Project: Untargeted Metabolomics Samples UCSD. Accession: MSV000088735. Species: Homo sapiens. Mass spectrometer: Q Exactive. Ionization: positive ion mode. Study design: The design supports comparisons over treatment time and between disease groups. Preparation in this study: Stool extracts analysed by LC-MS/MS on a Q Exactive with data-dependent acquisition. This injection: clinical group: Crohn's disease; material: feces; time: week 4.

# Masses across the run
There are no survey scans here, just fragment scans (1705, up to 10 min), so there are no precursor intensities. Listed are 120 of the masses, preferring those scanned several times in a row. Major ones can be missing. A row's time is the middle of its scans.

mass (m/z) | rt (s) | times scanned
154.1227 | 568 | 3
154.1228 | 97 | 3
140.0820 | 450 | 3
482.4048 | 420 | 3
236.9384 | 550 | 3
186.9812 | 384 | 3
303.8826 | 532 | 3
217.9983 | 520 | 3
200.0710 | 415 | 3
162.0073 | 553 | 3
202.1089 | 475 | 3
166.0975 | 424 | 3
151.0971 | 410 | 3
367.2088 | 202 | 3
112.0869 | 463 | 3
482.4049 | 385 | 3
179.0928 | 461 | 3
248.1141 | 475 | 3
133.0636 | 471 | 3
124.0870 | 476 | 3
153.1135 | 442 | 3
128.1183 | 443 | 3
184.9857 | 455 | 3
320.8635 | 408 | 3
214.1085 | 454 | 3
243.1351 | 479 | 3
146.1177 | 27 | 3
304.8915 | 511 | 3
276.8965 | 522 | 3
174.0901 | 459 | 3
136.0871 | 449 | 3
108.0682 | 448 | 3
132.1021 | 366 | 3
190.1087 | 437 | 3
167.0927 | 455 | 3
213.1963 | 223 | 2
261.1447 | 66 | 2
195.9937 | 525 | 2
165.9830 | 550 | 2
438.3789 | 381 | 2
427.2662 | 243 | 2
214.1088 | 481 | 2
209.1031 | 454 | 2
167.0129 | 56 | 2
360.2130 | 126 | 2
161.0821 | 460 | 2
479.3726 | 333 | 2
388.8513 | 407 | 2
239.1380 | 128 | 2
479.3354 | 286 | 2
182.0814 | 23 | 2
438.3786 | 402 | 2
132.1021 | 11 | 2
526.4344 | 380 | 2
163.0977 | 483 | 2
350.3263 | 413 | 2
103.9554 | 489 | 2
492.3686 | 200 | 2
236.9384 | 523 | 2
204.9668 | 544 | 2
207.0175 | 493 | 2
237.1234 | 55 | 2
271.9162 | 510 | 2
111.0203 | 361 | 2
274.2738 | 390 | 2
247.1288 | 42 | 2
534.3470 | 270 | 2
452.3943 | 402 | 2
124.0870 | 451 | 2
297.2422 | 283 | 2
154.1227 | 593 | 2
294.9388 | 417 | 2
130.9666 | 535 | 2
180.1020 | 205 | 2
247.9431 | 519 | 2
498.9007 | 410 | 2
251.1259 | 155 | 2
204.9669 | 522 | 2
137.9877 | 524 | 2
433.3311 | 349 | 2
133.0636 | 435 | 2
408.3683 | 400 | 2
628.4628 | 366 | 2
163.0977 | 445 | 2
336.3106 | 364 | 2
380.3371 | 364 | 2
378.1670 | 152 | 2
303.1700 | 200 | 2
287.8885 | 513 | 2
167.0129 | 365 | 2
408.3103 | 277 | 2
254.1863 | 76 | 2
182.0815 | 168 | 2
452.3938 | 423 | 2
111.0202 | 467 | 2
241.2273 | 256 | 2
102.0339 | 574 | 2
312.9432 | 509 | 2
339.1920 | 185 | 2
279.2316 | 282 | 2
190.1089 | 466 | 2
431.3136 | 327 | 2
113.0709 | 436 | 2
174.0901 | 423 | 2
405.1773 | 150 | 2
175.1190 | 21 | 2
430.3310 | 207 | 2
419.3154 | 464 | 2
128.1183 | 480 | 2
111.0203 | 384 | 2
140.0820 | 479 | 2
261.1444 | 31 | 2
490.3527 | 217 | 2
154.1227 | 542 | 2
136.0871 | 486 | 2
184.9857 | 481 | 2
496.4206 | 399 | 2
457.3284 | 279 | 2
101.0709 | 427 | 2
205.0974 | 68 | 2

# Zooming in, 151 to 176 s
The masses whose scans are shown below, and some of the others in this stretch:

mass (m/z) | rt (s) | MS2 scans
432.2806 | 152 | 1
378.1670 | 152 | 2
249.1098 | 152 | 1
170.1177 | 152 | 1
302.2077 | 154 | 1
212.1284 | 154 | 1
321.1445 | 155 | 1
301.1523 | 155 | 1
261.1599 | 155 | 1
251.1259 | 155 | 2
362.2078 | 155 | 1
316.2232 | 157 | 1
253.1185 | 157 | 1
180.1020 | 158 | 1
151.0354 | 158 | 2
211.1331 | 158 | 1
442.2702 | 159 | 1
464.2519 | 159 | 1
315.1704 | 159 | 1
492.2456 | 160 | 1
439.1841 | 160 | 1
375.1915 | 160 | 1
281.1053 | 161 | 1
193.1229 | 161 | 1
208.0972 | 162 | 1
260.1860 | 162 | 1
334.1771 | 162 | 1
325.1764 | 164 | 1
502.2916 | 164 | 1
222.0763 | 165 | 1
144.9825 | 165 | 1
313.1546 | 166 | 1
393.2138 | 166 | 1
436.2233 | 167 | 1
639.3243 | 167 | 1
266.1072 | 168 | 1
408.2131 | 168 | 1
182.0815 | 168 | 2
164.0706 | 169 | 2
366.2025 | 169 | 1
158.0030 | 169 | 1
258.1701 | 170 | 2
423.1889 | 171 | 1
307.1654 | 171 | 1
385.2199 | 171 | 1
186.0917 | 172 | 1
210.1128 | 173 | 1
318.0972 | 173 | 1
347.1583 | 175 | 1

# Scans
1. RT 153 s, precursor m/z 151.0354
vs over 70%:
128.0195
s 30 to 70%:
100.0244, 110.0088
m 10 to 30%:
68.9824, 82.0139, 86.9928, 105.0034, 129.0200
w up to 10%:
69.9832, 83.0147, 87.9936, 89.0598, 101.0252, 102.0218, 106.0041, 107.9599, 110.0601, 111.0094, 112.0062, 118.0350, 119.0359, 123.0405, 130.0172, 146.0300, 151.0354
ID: Probably not a sample metabolite as such: magnesium adduct ion, MgC5H7N2O2+.

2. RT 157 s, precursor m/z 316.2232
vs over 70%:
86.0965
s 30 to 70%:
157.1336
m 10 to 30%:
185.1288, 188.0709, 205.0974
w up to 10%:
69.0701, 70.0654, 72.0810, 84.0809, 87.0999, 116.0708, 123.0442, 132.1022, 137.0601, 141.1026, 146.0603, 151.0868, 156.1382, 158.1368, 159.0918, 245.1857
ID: C15H30N3O4+; most likely C15H29N3O4 as [M+H]+. No structure assigned.
Structure candidates for C15H29N3O4 [M+H]+, most likely first: Ala-Ile-Ile, CCC(C)C(NC(=O)C(NC(=O)C(C)N)C(C)CC)C(=O)O (0.08); Ala-Ile-Leu, CCC(C)C(NC(=O)C(C)N)C(=O)NC(CC(C)C)C(=O)O (0.06); Ala-Leu-Ile, CCC(C)C(NC(=O)C(CC(C)C)NC(=O)C(C)N)C(=O)O (0.05); Ala-Leu-Leu, CC(C)CC(NC(=O)C(CC(C)C)NC(=O)C(C)N)C(=O)O (0.03); not listed (0.78)
Assigned peaks: 86.0965 C5H12N+; 132.1022 C6H14NO2+; 157.1336 C8H17N2O+; 185.1288 C9H17N2O2+

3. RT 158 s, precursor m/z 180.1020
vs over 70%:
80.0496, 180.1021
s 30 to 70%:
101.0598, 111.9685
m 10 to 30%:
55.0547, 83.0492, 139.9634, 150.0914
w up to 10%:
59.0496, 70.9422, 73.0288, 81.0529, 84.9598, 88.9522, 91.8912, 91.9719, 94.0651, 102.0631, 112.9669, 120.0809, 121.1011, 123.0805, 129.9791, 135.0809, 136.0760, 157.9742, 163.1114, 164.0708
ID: Ion formula C10H14NO2+; adduct and structure open.
Assigned peaks: 55.0547 C4H7+; 59.0496 C3H7O+; 80.0496 C5H6N+; 83.0492 C5H7O+ (C5H7NO lost); 94.0651 C6H8N+ (C4H6O2 lost); 101.0598 C5H9O2+ (C5H5N lost); 120.0809 C8H10N+ (C2H4O2 lost); 121.1011 C9H13+ (CHNO2 lost); 123.0805 C8H11O+ (C2H3NO lost); 136.0760 C8H10NO+ (C2H4O lost); 150.0914 C9H12NO+ (CH2O lost); 164.0708 C9H10NO2+ (CH4 lost); 180.1021 C10H14NO2+ precursor

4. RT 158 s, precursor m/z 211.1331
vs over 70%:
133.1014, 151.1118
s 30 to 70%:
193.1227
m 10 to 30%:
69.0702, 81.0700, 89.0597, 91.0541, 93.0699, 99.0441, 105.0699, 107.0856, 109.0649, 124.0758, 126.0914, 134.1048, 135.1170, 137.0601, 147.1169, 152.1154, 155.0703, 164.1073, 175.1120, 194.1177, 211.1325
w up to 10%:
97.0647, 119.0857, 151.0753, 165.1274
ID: [M+H]+ of C12H18O3, probably Jasmonic acid, CCC=CCC1C(=O)CCC1CC(=O)O.
Structure candidates for C12H18O3 [M+H]+, most likely first: Jasmonic acid, CCC=CCC1C(=O)CCC1CC(=O)O (0.80); not listed (0.20)
Assigned peaks: 69.0702 C5H9+; 81.0700 C6H9+; 91.0541 C7H7+; 93.0699 C7H9+; 97.0647 C6H9O+; 99.0441 C5H7O2+; 105.0699 C8H9+; 107.0856 C8H11+; 109.0649 C7H9O+; 119.0857 C9H11+ (C3H8O3 lost); 133.1014 C10H13+ (C2H6O3 lost); 135.1170 C10H15+ (C2H4O3 lost); 137.0601 C8H9O2+ (C4H10O lost); 147.1169 C11H15+ (CH2O2 + H2O lost); 151.0753 C9H11O2+ (C3H8O lost); 151.1118 C10H15O+ (C2H4O2 lost); 155.0703 C8H11O3+ (C4H8 lost); 165.1274 C11H17O+ (CH2O2 lost); 175.1120 C12H15O+ (2 H2O lost); 193.1227 C12H17O2+ (H2O lost); 211.1325 C12H19O3+ precursor

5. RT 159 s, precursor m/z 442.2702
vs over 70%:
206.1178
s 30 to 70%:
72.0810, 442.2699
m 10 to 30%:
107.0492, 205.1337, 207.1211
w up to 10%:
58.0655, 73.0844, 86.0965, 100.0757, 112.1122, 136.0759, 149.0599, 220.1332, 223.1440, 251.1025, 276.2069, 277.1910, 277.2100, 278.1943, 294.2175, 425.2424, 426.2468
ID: C25H36N3O4+; most likely C25H35N3O4 as [M+H]+. No structure assigned. Class: Phenols.
Structure candidates for C25H35N3O4 [M+H]+, most likely first: NCCCCN(CCCNC(=O)CCc1ccc(O)cc1)C(=O)CCc1ccc(O)cc1 (in silico) (0.17); O=C(CCc1ccc(O)cc1)NCCCCNCCCNC(=O)CCc1ccc(O)cc1 (in silico) (0.03); not listed (0.80)
Assigned peaks: 72.0810 C4H10N+; 107.0492 C7H7O+; 149.0599 C9H9O2+; 205.1337 C12H17N2O+; 206.1178 C12H16NO2+; 220.1332 C13H18NO2+; 276.2069 C16H26N3O+; 277.1910 C16H25N2O2+; 294.2175 C16H28N3O2+; 425.2424 C25H33N2O4+ (NH3 lost); 442.2699 C25H36N3O4+ precursor

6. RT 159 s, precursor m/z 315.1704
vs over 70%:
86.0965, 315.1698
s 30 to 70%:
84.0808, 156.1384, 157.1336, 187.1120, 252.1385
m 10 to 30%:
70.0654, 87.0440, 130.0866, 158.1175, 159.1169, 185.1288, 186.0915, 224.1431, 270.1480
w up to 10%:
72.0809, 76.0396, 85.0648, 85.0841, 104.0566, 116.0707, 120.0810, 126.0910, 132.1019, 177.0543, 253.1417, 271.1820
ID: Best ion formula, uncertain: C18H23N2O3+.
Assigned peaks: 70.0654 C4H8N+; 72.0809 C4H10N+; 76.0396 C2H6NO2+; 84.0808 C5H10N+; 85.0648 C5H9O+; 86.0965 C5H12N+; 87.0440 C4H7O2+; 116.0707 C5H10NO2+; 120.0810 C8H10N+; 126.0910 C7H12NO+; 130.0866 C6H12NO2+; 132.1019 C6H14NO2+; 156.1384 C9H18NO+; 157.1336 C8H17N2O+; 158.1175 C8H16NO2+; 159.1169 C12H15+; 177.0543 C10H9O3+; 185.1288 C9H17N2O2+; 186.0915 C12H12NO+; 187.1120 C13H15O+; 224.1431 C16H18N+ (C2H5NO3 lost); 252.1385 C17H18NO+ (CH5NO2 lost); 270.1480 C17H20NO2+ (CH3NO lost); 315.1698 C18H23N2O3+ precursor

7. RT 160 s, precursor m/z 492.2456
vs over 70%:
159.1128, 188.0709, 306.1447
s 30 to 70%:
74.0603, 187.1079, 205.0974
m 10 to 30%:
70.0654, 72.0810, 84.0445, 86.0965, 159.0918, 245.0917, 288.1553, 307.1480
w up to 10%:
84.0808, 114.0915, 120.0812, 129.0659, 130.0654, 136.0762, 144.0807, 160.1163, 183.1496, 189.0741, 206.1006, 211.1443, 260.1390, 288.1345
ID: C23H34N5O7+; most likely C23H33N5O7 as [M+H]+. No structure assigned.
Structure candidates for C23H33N5O7 [M+H]+, most likely first: CC(C)C(NC(=O)C(N)CO)C(=O)NC(C(=O)NC(Cc1c[nH]c2ccccc12)C(=O)O)C(C)O (in silico) (0.21); not listed (0.79)
Assigned peaks: 70.0654 C4H8N+; 72.0810 C4H10N+; 74.0603 C3H8NO+; 84.0445 C4H6NO+; 84.0808 C5H10N+; 86.0965 C5H12N+; 114.0915 C6H12NO+; 120.0812 C8H10N+; 129.0659 C5H9N2O2+; 130.0654 C9H8N+; 136.0762 C8H10NO+; 144.0807 C10H10N+; 159.0918 C10H11N2+; 159.1128 C7H15N2O2+; 183.1496 C10H19N2O+; 187.1079 C8H15N2O3+; 188.0709 C11H10NO2+; 205.0974 C11H13N2O2+; 211.1443 C11H19N2O2+; 245.0917 C13H13N2O3+; 260.1390 C14H18N3O2+; 288.1345 C15H18N3O3+; 288.1553 C12H22N3O5+; 306.1447 C15H20N3O4+

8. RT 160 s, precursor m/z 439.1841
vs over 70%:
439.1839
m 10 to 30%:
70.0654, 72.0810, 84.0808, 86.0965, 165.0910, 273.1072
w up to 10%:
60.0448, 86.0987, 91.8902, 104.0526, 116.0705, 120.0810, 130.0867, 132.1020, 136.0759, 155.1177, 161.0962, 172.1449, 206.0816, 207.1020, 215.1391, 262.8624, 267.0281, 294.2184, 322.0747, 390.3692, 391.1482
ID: C22H28N2NaO6+; most likely C22H28N2O6 as [M+Na]+. No structure assigned. Class: Phenols. This ion alone may not settle the call.
Assigned peaks: 60.0448 C2H6NO+; 70.0654 C4H8N+; 72.0810 C4H10N+; 84.0808 C5H10N+; 86.0965 C5H12N+; 116.0705 C5H10NO2+; 120.0810 C8H10N+; 130.0867 C6H12NO2+; 132.1020 C6H14NO2+; 136.0759 C8H10NO+; 155.1177 C8H15N2O+; 161.0962 C11H13O+; 165.0910 C10H13O2+; 206.0816 C11H12NO3+; 207.1020 C12H15O3+; 215.1391 C10H19N2O3+; 273.1072 C11H17N2O6+; 439.1839 C22H28N2NaO6+ precursor

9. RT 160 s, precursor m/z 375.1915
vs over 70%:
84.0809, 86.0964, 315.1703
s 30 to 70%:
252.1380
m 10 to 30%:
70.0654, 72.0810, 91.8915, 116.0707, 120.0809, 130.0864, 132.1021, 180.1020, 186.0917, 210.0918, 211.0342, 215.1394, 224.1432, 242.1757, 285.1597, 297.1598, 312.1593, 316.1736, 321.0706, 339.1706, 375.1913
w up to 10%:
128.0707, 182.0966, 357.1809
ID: C20H27N2O5+; most likely C20H26N2O5 as [M+H]+. No structure assigned. This scan alone may not settle the call.
Assigned peaks: 70.0654 C4H8N+; 72.0810 C4H10N+; 84.0809 C5H10N+; 86.0964 C5H12N+; 116.0707 C5H10NO2+; 120.0809 C8H10N+; 128.0707 C6H10NO2+; 130.0864 C6H12NO2+; 132.1021 C6H14NO2+; 180.1020 C10H14NO2+; 182.0966 C13H12N+; 186.0917 C12H12NO+; 210.0918 C14H12NO+; 211.0342 C8H7N2O5+; 215.1394 C10H19N2O3+; 224.1432 C16H18N+; 252.1380 C17H18NO+; 285.1597 C17H21N2O2+ (C3H6O3 lost); 297.1598 C18H21N2O2+ (C2H6O3 lost); 312.1593 C19H22NO3+ (CH5NO2 lost); 315.1703 C18H23N2O3+ (C2H4O2 lost); 339.1706 C20H23N2O3+ (2 H2O lost); 357.1809 C20H25N2O4+ (H2O lost); 375.1913 C20H27N2O5+ precursor

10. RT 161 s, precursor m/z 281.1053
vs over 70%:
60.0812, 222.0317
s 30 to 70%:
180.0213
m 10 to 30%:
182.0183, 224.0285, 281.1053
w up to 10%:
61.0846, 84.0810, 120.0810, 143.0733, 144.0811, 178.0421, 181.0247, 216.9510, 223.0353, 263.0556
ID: C14H18ClN2O2+; most likely C14H18ClN2O2 as [M]+. No structure assigned.
Structure candidates for C14H18ClN2O2 [M]+, most likely first: C[N+](C)(C)C(Cc1c[nH]c2ccc(Cl)cc12)C(=O)O (in silico) (0.07); C[N+](C)(C)C(Cc1c[nH]c2c(Cl)cccc12)C(=O)O (in silico) (0.05); not listed (0.88)
Assigned peaks: 60.0812 C3H10N+; 180.0213 C9H7ClNO+; 222.0317 C11H9ClNO2+ (C3H9N lost); 281.1053 C14H18ClN2O2+ precursor

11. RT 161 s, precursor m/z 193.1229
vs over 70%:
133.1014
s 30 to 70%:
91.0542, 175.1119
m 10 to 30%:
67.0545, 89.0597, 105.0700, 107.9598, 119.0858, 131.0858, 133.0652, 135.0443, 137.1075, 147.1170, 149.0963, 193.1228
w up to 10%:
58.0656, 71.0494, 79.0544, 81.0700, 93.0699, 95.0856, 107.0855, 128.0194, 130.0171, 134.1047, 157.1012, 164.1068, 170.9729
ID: Appears at about the same time as scan 4, and together they fit one molecule, C12H18O3, as [M+H]+ there and [M+H-H2O]+ here. The ion is then C12H17O2+.
Structure candidates, most likely first: Jasmonic acid, CCC=CCC1C(=O)CCC1CC(=O)O as [M+H-H2O]+ (0.25); 3a,4,5,5a,6,7,8,9b-octahydro-3H-benzo[g][1]benzofuran-2-one, O=C1CC2CCC3CCCC=C3C2O1 as [M+H]+ (0.08); not listed (0.67)
Assigned peaks: 67.0545 C5H7+; 71.0494 C4H7O+; 79.0544 C6H7+; 81.0700 C6H9+; 91.0542 C7H7+; 93.0699 C7H9+; 95.0856 C7H11+ (C5H6O2 lost); 105.0700 C8H9+ (C4H8O2 lost); 107.0855 C8H11+ (C4H6O2 lost); 119.0858 C9H11+ (C3H6O2 lost); 131.0858 C10H11+ (C2H6O2 lost); 133.0652 C9H9O+ (C3H8O lost); 133.1014 C10H13+ (C2H4O2 lost); 135.0443 C8H7O2+ (C4H10 lost); 147.1170 C11H15+ (CH2O2 lost); 149.0963 C10H13O+ (C2H4O lost); 157.1012 C12H13+ (2 H2O lost); 175.1119 C12H15O+ (H2O lost); 193.1228 C12H17O2+ precursor

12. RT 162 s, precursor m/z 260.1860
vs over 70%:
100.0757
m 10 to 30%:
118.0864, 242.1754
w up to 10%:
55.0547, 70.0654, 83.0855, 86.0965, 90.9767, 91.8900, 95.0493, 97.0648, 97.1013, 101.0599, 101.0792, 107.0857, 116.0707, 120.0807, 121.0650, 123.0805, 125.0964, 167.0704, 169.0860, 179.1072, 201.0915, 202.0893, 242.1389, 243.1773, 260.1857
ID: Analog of 3-hydroxylauroyl 5-aminovaleric acid (CCCCCCCCCC(O)CC(=O)NCCCCC(=O)O); mass difference -56.0626, -C4H8. So [M+H]+ of C13H25NO4. The scaffold is a hypothesis.
Assigned peaks: 55.0547 C4H7+; 83.0855 C6H11+; 97.0648 C6H9O+; 97.1013 C7H13+; 100.0757 C5H10NO+; 101.0599 C5H9O2+; 107.0857 C8H11+; 118.0864 C5H12NO2+; 125.0964 C8H13O+; 242.1754 C13H24NO3+ (H2O lost); 260.1857 C13H26NO4+ precursor

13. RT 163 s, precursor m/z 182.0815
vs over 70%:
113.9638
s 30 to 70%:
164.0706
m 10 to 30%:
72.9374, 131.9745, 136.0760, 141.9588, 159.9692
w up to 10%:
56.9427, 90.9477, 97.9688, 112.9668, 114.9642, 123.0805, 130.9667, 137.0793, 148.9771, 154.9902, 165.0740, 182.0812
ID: Best ion formula, uncertain: C9H12NO3+. Some main peaks are unassigned, so the spectrum may be mixed.

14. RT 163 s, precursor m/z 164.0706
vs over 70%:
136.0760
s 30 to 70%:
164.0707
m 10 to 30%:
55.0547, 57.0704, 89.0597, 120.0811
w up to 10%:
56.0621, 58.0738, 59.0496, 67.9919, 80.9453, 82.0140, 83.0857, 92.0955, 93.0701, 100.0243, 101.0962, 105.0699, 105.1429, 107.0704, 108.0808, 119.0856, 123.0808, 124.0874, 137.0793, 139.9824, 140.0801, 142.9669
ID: Ion formula C9H10NO2+; adduct and structure open.
Assigned peaks: 55.0547 C4H7+; 120.0811 C8H10N+ (CO2 lost); 136.0760 C8H10NO+ (CO lost); 164.0707 C9H10NO2+ precursor

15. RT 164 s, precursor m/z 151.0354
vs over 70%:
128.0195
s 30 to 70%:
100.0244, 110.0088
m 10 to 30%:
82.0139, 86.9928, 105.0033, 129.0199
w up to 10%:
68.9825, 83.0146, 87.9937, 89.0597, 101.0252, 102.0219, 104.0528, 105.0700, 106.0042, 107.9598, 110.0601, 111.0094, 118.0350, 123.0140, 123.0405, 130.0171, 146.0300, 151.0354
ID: Probably not a sample metabolite as such: magnesium adduct ion, MgC5H7N2O2+.

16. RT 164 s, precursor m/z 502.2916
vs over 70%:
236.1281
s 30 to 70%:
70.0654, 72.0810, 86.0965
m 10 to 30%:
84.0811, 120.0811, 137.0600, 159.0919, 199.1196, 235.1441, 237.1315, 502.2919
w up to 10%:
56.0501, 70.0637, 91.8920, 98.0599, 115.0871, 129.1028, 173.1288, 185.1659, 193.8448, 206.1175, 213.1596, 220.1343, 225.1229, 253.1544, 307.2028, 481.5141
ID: C27H40N3O6+; most likely C27H39N3O6 as [M+H]+. No structure assigned.
Structure candidates for C27H39N3O6 [M+H]+, most likely first: COc1cc(CCC(=O)NCCCCNCCCNC(=O)CCc2ccc(O)c(OC)c2)ccc1O (in silico) (0.07); COc1cc(CCC(=O)NCCCN(CCCCN)C(=O)CCc2ccc(O)c(OC)c2)ccc1O (in silico) (0.03); not listed (0.90)
Assigned peaks: 56.0501 C3H6N+; 70.0654 C4H8N+; 72.0810 C4H10N+; 84.0811 C5H10N+; 86.0965 C5H12N+; 98.0599 C5H8NO+; 115.0871 C5H11N2O+; 120.0811 C8H10N+; 129.1028 C6H13N2O+; 137.0600 C8H9O2+; 159.0919 C10H11N2+; 173.1288 C8H17N2O2+; 185.1659 C10H21N2O+; 206.1175 C12H16NO2+; 213.1596 C11H21N2O2+; 220.1343 C13H18NO2+; 225.1229 C11H17N2O3+; 235.1441 C13H19N2O2+; 236.1281 C13H18NO3+; 253.1544 C13H21N2O3+; 307.2028 C17H27N2O3+; 502.2919 C27H40N3O6+ precursor

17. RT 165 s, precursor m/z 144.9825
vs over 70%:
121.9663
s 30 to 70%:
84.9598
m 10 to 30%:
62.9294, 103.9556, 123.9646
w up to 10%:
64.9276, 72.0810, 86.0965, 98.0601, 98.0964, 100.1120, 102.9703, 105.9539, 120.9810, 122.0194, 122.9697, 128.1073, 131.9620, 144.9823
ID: Reads as inorganic or metal-containing ion.

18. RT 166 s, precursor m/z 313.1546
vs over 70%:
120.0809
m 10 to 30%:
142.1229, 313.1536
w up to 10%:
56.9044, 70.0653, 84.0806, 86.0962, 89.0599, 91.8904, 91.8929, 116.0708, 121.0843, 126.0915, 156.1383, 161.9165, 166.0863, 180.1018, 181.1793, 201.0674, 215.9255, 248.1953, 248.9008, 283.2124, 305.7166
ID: Phe-Phe, NC(Cc1ccccc1)C(=O)NC(Cc1ccccc1)C(=O)O or a close isomer (C18H20N2O3, [M+H]+). Class: Carboxylic acids and derivatives.
Assigned peaks: 120.0809 C8H10N+; 142.1229 C8H16NO+; 166.0863 C9H12NO2+; 313.1536 C18H21N2O3+ precursor

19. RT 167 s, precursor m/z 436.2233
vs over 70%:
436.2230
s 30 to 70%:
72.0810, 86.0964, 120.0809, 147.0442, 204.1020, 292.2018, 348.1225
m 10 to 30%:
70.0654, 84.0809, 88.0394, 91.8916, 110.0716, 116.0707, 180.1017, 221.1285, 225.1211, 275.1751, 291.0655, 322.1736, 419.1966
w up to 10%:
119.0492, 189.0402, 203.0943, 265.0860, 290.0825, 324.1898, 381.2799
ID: Ion formula C25H30N3O4+; adduct and structure open.
Assigned peaks: 70.0654 C4H8N+; 72.0810 C4H10N+; 84.0809 C5H10N+; 86.0964 C5H12N+; 88.0394 C3H6NO2+; 110.0716 C5H8N3+; 116.0707 C5H10NO2+; 119.0492 C8H7O+; 120.0809 C8H10N+; 147.0442 C9H7O2+; 180.1017 C10H14NO2+; 203.0943 C12H13NO2+•; 204.1020 C12H14NO2+; 221.1285 C12H17N2O2+; 265.0860 C17H13O3+; 275.1751 C16H23N2O2+; 290.0825 C18H12NO3+; 291.0655 C18H11O4+; 348.1225 C21H18NO4+ (C4H12N2 lost); 419.1966 C25H27N2O4+ (NH3 lost); 436.2230 C25H30N3O4+ precursor

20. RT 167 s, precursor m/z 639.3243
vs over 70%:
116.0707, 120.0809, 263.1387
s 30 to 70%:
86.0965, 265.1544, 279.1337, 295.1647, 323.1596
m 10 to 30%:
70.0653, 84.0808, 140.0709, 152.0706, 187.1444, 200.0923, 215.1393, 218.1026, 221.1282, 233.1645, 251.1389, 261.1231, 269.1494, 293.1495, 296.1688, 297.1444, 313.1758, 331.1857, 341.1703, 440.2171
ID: C30H47N4O11+; most likely C30H46N4O11 as [M+H]+. No structure assigned. Class: Carboxylic acids and derivatives.
Structure candidates for C30H46N4O11 [M+H]+, most likely first: CC(C)CC(NC(=O)C(NCC(=O)C(O)C(O)C(O)CO)C(C)O)C(=O)NC(Cc1ccccc1)C(=O)N1CCCC1C(=O)O (in silico) (0.18); not listed (0.82)
Assigned peaks: 70.0653 C4H8N+; 84.0808 C5H10N+; 86.0965 C5H12N+; 116.0707 C5H10NO2+; 120.0809 C8H10N+; 140.0709 C7H10NO2+; 152.0706 C8H10NO2+; 187.1444 C9H19N2O2+; 200.0923 C9H14NO4+; 215.1393 C10H19N2O3+; 218.1026 C9H16NO5+; 221.1282 C12H17N2O2+; 233.1645 C14H21N2O+; 251.1389 C13H19N2O3+; 261.1231 C14H17N2O3+; 263.1387 C14H19N2O3+; 265.1544 C14H21N2O3+; 269.1494 C13H21N2O4+; 279.1337 C14H19N2O4+; 293.1495 C15H21N2O4+; 295.1647 C15H23N2O4+; 297.1444 C14H21N2O5+; 313.1758 C15H25N2O5+; 323.1596 C16H23N2O5+; 331.1857 C15H27N2O6+; 341.1703 C16H25N2O6+; 440.2171 C21H32N2O8+•

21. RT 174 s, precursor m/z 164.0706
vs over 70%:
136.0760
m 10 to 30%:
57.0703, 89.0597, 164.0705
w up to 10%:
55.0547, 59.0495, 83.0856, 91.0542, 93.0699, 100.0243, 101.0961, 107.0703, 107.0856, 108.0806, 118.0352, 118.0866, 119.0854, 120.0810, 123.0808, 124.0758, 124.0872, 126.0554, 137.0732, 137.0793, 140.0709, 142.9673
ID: Ion formula C9H10NO2+; adduct and structure open.
Assigned peaks: 55.0547 C4H7+; 120.0810 C8H10N+ (CO2 lost); 136.0760 C8H10NO+ (CO lost); 164.0705 C9H10NO2+ precursor

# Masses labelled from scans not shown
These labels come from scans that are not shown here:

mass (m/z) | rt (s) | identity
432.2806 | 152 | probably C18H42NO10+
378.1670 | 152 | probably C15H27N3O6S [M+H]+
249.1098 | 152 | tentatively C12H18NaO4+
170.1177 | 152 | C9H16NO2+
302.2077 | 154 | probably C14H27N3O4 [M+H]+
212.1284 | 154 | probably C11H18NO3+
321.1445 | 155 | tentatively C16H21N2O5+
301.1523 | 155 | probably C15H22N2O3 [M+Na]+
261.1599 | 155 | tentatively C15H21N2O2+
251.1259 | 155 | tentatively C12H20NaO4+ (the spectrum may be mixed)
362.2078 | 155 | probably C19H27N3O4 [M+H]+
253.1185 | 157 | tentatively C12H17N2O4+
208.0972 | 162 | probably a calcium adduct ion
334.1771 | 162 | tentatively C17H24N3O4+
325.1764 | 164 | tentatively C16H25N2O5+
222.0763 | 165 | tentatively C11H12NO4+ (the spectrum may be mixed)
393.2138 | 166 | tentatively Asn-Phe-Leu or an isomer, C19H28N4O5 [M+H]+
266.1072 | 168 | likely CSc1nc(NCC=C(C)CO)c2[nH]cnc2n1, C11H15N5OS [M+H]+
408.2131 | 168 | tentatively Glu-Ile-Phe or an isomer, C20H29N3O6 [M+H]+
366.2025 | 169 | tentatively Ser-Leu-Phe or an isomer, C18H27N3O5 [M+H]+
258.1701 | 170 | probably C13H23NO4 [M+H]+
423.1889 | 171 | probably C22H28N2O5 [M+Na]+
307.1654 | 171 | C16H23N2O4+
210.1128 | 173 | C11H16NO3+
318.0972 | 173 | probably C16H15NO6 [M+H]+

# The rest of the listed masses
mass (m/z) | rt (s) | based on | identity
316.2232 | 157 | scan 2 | probably C15H29N3O4 [M+H]+
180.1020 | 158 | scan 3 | C10H14NO2+
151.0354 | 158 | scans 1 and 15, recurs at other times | probably a magnesium adduct ion (perhaps background, or a peak's tail)
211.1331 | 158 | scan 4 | likely Jasmonic acid, C12H18O3 [M+H]+
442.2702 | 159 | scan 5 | probably C25H35N3O4 [M+H]+
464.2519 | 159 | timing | probably [M+Na]+ of the molecule that gives 442.2702 (C25H35N3O4)
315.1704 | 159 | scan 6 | tentatively C18H23N2O3+
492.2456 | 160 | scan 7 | probably C23H33N5O7 [M+H]+
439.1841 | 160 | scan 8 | probably C22H28N2O6 [M+Na]+
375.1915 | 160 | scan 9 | probably C20H26N2O5 [M+H]+
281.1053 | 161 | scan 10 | probably C14H18ClN2O2 [M]+
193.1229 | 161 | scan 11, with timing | probably [M+H-H2O]+ of the molecule that gives 211.1331 (likely Jasmonic acid)
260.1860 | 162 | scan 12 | probably C13H25NO4 [M+H]+
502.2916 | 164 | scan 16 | probably C27H39N3O6 [M+H]+
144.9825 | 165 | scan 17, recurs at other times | probably an inorganic or metal-containing ion (perhaps background, or a peak's tail)
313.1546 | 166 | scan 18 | Phe-Phe or an isomer, C18H20N2O3 [M+H]+
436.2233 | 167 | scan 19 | C25H30N3O4+
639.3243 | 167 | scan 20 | probably C30H46N4O11 [M+H]+
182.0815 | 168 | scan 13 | tentatively C9H12NO3+ (the spectrum may be mixed)
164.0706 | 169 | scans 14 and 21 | C9H10NO2+
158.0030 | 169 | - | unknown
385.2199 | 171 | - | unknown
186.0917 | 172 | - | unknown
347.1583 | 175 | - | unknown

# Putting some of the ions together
- At 158 s, 2 masses probably come from one molecule, likely Jasmonic acid (C12H18O3): 211.1331 [M+H]+ and 193.1229 [M+H-H2O]+.
- At 159 s, 2 masses probably come from one molecule, C25H35N3O4: 442.2702 [M+H]+ and 464.2519 [M+Na]+.